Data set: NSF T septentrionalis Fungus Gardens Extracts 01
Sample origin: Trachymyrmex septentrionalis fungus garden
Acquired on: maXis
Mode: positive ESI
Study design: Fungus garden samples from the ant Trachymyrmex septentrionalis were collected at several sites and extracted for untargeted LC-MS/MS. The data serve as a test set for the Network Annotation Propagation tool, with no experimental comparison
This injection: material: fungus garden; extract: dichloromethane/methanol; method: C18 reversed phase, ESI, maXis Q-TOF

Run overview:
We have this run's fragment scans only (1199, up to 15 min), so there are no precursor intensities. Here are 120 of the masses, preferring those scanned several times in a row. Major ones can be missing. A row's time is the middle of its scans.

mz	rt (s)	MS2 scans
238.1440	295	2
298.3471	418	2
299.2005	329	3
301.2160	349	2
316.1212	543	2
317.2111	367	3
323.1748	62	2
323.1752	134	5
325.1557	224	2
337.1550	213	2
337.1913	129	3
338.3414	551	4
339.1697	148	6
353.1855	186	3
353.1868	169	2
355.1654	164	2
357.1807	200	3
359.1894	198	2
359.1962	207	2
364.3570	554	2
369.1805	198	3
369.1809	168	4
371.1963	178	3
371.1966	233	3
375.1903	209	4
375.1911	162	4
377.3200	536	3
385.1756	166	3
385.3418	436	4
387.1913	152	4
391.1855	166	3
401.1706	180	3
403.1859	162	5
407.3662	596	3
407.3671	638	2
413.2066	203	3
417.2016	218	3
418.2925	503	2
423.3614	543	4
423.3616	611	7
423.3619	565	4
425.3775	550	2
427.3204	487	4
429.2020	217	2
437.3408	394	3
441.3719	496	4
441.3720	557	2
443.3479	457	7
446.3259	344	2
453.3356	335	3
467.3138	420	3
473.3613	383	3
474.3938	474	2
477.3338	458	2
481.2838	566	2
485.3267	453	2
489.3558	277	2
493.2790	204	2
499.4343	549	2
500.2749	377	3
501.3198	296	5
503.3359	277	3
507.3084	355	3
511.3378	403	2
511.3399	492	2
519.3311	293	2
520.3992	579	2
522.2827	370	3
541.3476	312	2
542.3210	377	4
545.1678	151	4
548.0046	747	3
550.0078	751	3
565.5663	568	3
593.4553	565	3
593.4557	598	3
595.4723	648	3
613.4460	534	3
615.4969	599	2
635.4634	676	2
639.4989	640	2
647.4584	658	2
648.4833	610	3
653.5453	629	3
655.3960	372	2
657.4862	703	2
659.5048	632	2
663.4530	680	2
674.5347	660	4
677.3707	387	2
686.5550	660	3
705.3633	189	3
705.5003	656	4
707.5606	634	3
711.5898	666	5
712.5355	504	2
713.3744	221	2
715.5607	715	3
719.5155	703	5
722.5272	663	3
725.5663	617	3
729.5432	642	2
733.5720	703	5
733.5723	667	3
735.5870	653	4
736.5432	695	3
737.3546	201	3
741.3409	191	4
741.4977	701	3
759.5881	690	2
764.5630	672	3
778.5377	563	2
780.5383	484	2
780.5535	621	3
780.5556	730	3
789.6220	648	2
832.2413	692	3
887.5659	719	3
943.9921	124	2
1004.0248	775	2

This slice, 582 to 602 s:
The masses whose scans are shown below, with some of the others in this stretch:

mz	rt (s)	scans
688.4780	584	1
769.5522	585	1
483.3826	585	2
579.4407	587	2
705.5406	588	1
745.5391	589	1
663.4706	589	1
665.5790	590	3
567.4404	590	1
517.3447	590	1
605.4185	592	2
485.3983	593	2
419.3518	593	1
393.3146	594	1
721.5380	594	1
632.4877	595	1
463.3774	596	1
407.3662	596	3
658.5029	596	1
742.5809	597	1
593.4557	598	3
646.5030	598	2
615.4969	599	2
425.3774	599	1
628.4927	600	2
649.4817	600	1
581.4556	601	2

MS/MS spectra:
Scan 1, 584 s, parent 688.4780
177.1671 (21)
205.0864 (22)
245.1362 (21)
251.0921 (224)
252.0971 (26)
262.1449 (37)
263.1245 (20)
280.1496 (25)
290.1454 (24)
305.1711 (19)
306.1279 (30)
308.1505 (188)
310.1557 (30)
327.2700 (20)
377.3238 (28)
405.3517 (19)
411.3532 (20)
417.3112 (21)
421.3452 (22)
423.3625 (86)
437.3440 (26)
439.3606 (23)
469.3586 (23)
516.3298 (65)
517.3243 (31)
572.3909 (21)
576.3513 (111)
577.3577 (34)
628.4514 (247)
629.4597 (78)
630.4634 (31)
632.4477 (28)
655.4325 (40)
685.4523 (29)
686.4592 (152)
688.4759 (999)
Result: Ion formula probably C38H67NNaO8+. A better scan would help confirm this. (p = 0.70).
Peak assignments: m/z 205.0864 C12H13O3+ | m/z 245.1362 C10H22NaO5+ | m/z 251.0921 C13H15O5+ | m/z 263.1245 C13H20NaO4+ | m/z 305.1711 C16H26NaO4+ | m/z 308.1505 C16H22NO5+ | m/z 421.3452 C28H46NaO+ | m/z 423.3625 C30H47O+ | m/z 516.3298 C28H47NNaO6+ | m/z 572.3909 C32H55NNaO6+ | m/z 576.3513 C30H51NNaO8+ | m/z 577.3577 C30H52NNaO8+• | m/z 628.4514 C36H63NNaO6+ (loss of C2H4O2) | m/z 629.4597 C36H64NNaO6+• | m/z 632.4477 C35H63NNaO7+ (loss of C3H4O) | m/z 688.4759 C38H67NNaO8+ precursor

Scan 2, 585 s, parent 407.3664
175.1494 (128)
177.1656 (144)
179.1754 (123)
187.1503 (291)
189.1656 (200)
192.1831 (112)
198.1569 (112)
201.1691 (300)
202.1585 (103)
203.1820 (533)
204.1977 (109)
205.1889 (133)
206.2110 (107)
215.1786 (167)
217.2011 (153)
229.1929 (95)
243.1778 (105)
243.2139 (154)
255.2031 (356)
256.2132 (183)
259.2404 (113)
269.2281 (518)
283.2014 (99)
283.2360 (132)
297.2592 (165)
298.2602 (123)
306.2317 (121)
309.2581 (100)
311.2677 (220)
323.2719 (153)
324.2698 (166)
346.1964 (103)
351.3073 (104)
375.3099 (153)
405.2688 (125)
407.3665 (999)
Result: Ion formula probably C30H47+. A better scan would help confirm this. Much of the strong signal is not assigned to this ion.

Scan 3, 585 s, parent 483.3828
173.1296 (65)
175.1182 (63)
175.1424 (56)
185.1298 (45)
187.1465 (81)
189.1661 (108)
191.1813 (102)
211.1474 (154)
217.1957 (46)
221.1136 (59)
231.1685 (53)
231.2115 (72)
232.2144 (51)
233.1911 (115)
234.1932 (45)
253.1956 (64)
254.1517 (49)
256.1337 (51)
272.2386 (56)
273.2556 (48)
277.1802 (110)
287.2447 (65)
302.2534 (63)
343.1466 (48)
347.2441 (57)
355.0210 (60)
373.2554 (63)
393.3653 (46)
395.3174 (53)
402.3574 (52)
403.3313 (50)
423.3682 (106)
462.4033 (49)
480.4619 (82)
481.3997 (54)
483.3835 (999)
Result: Composition C32H51O3+; not identified further.

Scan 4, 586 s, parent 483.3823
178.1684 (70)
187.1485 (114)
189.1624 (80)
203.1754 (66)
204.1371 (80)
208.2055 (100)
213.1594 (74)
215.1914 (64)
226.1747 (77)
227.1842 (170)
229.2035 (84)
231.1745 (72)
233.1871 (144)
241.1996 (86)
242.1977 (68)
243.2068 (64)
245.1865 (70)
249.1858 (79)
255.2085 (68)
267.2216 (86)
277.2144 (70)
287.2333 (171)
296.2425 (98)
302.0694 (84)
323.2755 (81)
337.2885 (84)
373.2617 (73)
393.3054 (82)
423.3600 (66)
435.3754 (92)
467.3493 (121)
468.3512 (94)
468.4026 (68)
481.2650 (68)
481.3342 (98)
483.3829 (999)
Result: Ion formula probably C32H51O3+. A better scan would help confirm this.

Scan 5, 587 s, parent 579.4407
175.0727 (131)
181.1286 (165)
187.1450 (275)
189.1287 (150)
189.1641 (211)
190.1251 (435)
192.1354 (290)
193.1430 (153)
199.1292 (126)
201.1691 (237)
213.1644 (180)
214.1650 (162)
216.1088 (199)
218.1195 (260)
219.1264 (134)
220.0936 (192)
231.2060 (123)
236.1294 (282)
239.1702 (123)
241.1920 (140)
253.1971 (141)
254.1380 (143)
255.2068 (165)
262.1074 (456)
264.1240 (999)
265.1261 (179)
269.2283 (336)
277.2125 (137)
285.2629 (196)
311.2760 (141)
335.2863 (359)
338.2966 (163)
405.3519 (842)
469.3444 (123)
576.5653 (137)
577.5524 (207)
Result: Ion formula probably C38H59O4+. A better scan would help confirm this. Much of the strong signal is not assigned to this ion.

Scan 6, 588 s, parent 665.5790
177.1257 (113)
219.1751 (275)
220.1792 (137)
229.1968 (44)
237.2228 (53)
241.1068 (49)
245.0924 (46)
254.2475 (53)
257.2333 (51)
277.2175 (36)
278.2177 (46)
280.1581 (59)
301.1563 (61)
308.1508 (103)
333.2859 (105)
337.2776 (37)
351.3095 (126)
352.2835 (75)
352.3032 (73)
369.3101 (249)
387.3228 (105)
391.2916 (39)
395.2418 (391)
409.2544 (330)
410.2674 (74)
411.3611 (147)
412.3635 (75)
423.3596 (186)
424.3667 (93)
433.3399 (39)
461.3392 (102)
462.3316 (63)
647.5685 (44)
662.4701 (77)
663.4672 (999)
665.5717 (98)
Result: Ion formula probably C40H77N2O5+. A better scan would help confirm this.

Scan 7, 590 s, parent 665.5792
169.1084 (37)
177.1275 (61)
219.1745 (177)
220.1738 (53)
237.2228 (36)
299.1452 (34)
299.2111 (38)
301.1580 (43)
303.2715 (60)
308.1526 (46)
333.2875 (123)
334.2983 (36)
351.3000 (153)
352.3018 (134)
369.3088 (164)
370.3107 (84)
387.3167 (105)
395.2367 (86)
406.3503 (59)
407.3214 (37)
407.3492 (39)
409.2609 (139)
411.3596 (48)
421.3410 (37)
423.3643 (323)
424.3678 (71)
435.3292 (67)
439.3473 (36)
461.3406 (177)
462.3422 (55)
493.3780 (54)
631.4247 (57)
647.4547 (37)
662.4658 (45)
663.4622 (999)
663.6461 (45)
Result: Ion formula probably C40H77N2O5+. A better scan would help confirm this. Much of the strong signal is not assigned to this ion.

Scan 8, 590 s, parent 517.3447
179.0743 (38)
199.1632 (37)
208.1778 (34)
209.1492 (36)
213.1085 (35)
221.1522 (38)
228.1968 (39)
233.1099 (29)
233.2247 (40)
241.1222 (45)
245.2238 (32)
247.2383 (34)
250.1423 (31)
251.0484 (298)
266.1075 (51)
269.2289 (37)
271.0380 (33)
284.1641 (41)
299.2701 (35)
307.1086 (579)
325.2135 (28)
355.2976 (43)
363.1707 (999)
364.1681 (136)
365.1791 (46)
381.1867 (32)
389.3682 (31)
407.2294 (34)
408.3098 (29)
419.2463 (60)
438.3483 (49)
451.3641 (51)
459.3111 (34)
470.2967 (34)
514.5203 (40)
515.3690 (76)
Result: C31H50O4P+; most likely C31H49O4P as [M+H]+. No structure assigned. (p = 0.86). Likely class: Organic phosphoric acids and derivatives. A better scan would help confirm this.
Peak assignments: m/z 307.1086 C16H20O4P+ | m/z 355.2976 C25H39O+ | m/z 363.1707 C20H28O4P+
Structure candidates for C31H49O4P [M+H]+, most likely first: CC(C)OP(=O)(Oc1ccc(C(C)(C)C)cc1C(C)(C)C)Oc1ccc(C(C)(C)C)cc1C(C)(C)C (in silico) 0.11 | CCCOP(=O)(Oc1ccc(C(C)(C)C)cc1C(C)(C)C)Oc1ccc(C(C)(C)C)cc1C(C)(C)C (in silico) 0.05 | none of these 0.84

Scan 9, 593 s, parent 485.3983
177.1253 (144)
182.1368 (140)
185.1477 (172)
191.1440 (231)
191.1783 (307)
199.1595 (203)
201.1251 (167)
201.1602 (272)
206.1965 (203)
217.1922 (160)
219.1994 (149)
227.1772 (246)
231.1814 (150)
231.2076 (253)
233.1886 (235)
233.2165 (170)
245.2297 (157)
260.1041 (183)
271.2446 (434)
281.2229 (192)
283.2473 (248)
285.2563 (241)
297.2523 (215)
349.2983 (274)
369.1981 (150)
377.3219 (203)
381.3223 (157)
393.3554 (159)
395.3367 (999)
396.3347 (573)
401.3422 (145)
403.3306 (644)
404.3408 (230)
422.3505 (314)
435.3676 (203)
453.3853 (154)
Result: Ion formula probably C32H53O3+. Much of the strong signal is not assigned to this ion.

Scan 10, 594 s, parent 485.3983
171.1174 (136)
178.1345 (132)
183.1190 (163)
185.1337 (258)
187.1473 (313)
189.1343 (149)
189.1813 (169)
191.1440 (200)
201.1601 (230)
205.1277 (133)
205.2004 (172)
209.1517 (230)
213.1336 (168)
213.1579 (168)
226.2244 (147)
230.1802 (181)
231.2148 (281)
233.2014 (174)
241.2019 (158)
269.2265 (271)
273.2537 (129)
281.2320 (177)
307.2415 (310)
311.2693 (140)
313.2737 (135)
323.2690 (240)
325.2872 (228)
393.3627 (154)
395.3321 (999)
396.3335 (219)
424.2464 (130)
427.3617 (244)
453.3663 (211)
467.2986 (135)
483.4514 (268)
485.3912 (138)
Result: Composition C32H53O3+; not identified further. Much of the strong signal is not assigned to this ion.

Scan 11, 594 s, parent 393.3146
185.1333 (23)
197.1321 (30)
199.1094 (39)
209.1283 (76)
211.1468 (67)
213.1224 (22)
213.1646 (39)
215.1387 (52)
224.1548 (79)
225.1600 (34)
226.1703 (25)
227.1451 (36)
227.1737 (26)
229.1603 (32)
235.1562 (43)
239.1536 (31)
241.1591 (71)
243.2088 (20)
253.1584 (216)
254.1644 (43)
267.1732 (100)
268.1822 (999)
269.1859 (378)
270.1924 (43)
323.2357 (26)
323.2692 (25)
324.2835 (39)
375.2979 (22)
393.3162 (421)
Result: C28H41O+; most likely C28H40O as [M+H]+. No structure assigned. A better scan would help confirm this. (p = 0.79).
Peak assignments: m/z 241.1591 C17H21O+ | m/z 253.1584 C18H21O+ | m/z 267.1732 C19H23O+ | m/z 268.1822 C19H24O+• | m/z 393.3162 C28H41O+ precursor
Structure candidates for C28H40O [M+H]+, most likely first: Ergosta-4,6,8(14),22-tetraen-3-one, CC(C)C(C)C=CC(C)C1CCC2=C3C=CC4=CC(=O)CCC4(C)C3CCC21C 0.22 | C=C(C=CC(C)C1CCC2C3=CC=C4CCCCC4(C)C3CCC21C)C(C)C=O 0.05 | CC(C)C(C)C=CC(C)C1C=CC2C3=C(CCC21C)C1(C)CCC(=O)CC1=CC3 (in silico) 0.03 | none of these 0.70

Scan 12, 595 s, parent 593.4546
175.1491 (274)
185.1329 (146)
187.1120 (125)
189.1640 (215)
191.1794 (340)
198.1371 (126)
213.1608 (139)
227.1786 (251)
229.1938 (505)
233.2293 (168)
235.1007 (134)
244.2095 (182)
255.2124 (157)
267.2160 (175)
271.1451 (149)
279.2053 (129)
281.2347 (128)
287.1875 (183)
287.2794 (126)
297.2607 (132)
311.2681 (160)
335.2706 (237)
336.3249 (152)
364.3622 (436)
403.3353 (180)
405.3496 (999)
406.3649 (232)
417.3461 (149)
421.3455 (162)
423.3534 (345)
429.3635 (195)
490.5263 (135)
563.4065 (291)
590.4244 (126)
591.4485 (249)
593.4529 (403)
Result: Ion formula probably C39H61O4+.

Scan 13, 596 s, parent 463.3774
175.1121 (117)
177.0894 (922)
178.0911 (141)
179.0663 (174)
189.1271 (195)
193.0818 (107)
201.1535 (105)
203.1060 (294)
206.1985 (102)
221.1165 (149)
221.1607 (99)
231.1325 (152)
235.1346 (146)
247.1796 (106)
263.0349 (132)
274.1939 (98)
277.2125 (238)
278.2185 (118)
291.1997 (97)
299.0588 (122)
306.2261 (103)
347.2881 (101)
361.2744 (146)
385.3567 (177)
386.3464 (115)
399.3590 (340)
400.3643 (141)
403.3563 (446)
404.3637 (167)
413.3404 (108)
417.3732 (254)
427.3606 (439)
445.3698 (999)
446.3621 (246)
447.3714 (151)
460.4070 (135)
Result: Ion formula probably C29H51O4+.

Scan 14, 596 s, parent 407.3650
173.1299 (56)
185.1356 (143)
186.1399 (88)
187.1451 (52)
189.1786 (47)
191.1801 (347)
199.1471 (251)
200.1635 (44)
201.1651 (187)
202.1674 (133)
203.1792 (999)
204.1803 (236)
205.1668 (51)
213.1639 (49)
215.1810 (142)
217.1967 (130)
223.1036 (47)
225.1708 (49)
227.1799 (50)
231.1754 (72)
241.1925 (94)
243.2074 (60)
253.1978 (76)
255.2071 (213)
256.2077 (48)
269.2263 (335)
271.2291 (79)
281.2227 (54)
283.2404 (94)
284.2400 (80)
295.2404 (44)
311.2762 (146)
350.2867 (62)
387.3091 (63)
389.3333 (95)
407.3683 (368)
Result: Ion formula probably C30H47+. A better scan would help confirm this. (p = 0.79).
Peak assignments: m/z 191.1801 C14H23+ | m/z 199.1471 C15H19+ | m/z 203.1792 C15H23+ | m/z 213.1639 C16H21+ | m/z 227.1799 C17H23+ | m/z 269.2263 C20H29+ | m/z 283.2404 C21H31+ | m/z 295.2404 C22H31+ | m/z 407.3683 C30H47+ precursor

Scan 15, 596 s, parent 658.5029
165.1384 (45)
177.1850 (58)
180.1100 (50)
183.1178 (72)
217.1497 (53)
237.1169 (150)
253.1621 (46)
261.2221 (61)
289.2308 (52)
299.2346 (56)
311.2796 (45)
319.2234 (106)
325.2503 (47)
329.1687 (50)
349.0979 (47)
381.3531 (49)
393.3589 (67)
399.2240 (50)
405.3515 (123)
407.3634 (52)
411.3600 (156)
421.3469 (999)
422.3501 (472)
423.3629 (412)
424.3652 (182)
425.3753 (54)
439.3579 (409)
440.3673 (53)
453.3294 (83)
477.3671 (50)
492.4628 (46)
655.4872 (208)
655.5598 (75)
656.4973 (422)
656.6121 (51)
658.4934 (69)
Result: Ion formula probably C40H68NO6+. (p = 0.57).
Peak assignments: m/z 261.2221 C18H29O+ | m/z 381.3531 C28H45+ | m/z 405.3515 C30H45+ | m/z 411.3600 C29H47O+ | m/z 421.3469 C30H45O+ | m/z 423.3629 C30H47O+ | m/z 425.3753 C30H49O+ | m/z 439.3579 C30H47O2+
Structure candidates for C40H64O6 [M+NH4]+, most likely first: CC1(C)CCC2(C(=O)O)CCC3(C)C(=CCC4C5(C)CCC(OC(=O)CCCCCCCCC(=O)O)C(C)(C)C5CCC43C)C2C1 0.14 | none of these 0.86

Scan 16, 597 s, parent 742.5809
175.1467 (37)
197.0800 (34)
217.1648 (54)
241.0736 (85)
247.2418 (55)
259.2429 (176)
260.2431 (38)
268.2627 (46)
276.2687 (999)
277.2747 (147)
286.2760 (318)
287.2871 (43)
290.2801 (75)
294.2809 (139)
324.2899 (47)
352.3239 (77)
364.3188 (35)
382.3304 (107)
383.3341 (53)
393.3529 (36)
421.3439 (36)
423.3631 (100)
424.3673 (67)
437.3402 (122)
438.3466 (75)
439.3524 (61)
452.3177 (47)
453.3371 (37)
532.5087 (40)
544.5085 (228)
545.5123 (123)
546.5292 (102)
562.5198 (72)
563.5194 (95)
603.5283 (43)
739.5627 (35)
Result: Lipid HexCer 36:2;O3 (C42H79NO9, [M+H]+); chains and positions are not fixed. (p = 0.91).
Peak assignments: m/z 247.2418 C18H31+ | m/z 259.2429 C19H31+ | m/z 268.2627 C17H34NO+ | m/z 276.2687 C19H34N+ | m/z 324.2899 C20H38NO2+ | m/z 382.3304 C23H44NO3+ | m/z 544.5085 C36H66NO2+ | m/z 545.5123 C33H69O5+ | m/z 562.5198 C36H68NO3+ | m/z 563.5194 C40H67O+

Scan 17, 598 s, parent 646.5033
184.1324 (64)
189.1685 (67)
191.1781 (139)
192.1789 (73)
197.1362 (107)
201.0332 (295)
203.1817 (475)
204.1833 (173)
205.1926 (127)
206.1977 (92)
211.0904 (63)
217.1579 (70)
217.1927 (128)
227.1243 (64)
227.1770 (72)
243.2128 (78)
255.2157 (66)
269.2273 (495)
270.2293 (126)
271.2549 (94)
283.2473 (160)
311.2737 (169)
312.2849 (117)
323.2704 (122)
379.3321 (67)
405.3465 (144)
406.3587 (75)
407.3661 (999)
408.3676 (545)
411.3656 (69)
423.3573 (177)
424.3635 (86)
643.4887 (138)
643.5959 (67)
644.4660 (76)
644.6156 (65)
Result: Ion formula probably C39H68NO6+. This ion alone may not settle the call.

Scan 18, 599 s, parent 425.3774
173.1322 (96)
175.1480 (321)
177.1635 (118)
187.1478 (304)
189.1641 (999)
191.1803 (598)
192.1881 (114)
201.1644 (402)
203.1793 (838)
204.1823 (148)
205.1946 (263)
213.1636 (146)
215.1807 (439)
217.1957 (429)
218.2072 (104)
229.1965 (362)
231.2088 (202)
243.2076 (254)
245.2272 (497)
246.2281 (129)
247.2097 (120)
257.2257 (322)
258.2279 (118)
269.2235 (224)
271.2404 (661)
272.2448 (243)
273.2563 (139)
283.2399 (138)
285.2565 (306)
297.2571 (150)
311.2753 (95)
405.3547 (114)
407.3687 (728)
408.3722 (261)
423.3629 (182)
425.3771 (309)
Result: Composition C30H49O+; not identified further. (p = 1.00).
Peak assignments: m/z 173.1322 C13H17+ | m/z 175.1480 C13H19+ | m/z 177.1635 C13H21+ | m/z 187.1478 C14H19+ | m/z 189.1641 C14H21+ | m/z 201.1644 C15H21+ | m/z 203.1793 C15H23+ | m/z 205.1946 C15H25+ | m/z 213.1636 C16H21+ | m/z 217.1957 C16H25+ | m/z 245.2272 C18H29+ | m/z 257.2257 C19H29+ | m/z 271.2404 C20H31+ | m/z 273.2563 C20H33+ | m/z 285.2565 C21H33+ | m/z 297.2571 C22H33+ | m/z 407.3687 C30H47+ (loss of H2O) | m/z 425.3771 C30H49O+ precursor

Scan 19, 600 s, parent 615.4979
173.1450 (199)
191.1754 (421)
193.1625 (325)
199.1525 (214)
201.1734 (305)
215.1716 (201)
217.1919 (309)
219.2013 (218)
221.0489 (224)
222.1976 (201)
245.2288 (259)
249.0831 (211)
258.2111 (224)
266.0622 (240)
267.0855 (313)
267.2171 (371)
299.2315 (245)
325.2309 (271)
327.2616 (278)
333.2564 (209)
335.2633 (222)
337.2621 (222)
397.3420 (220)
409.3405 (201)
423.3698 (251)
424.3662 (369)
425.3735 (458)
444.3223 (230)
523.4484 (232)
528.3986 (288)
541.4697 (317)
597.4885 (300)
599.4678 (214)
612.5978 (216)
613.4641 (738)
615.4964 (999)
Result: Composition C39H67O5+; not identified further. A better scan would help confirm this. Much of the strong signal is not assigned to this ion.

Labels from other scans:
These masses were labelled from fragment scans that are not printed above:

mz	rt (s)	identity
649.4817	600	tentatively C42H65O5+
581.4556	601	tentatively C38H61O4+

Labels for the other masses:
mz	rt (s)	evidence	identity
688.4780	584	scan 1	tentatively C38H67NNaO8+
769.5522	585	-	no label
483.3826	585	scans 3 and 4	probably C32H51O3+
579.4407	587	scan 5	tentatively C38H59O4+ (the spectrum may be mixed)
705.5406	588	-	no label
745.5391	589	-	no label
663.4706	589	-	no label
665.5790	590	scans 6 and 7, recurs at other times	tentatively C40H77N2O5+ (perhaps background, or a peak's tail)
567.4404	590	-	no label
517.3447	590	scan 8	probably C31H49O4P [M+H]+
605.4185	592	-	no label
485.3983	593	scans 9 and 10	tentatively C32H53O3+ (the spectrum may be mixed)
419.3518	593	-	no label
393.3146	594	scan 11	probably C28H40O [M+H]+
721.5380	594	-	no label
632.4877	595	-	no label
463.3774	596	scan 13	tentatively C29H51O4+
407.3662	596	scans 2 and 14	tentatively C30H47+ (the spectrum may be mixed)
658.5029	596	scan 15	tentatively C40H68NO6+
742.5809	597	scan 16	HexCer 36:2;O3, C42H79NO9 [M+H]+
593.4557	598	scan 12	tentatively C39H61O4+
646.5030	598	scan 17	tentatively C39H68NO6+
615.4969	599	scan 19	probably C39H67O5+ (the spectrum may be mixed)
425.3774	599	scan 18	C30H49O+
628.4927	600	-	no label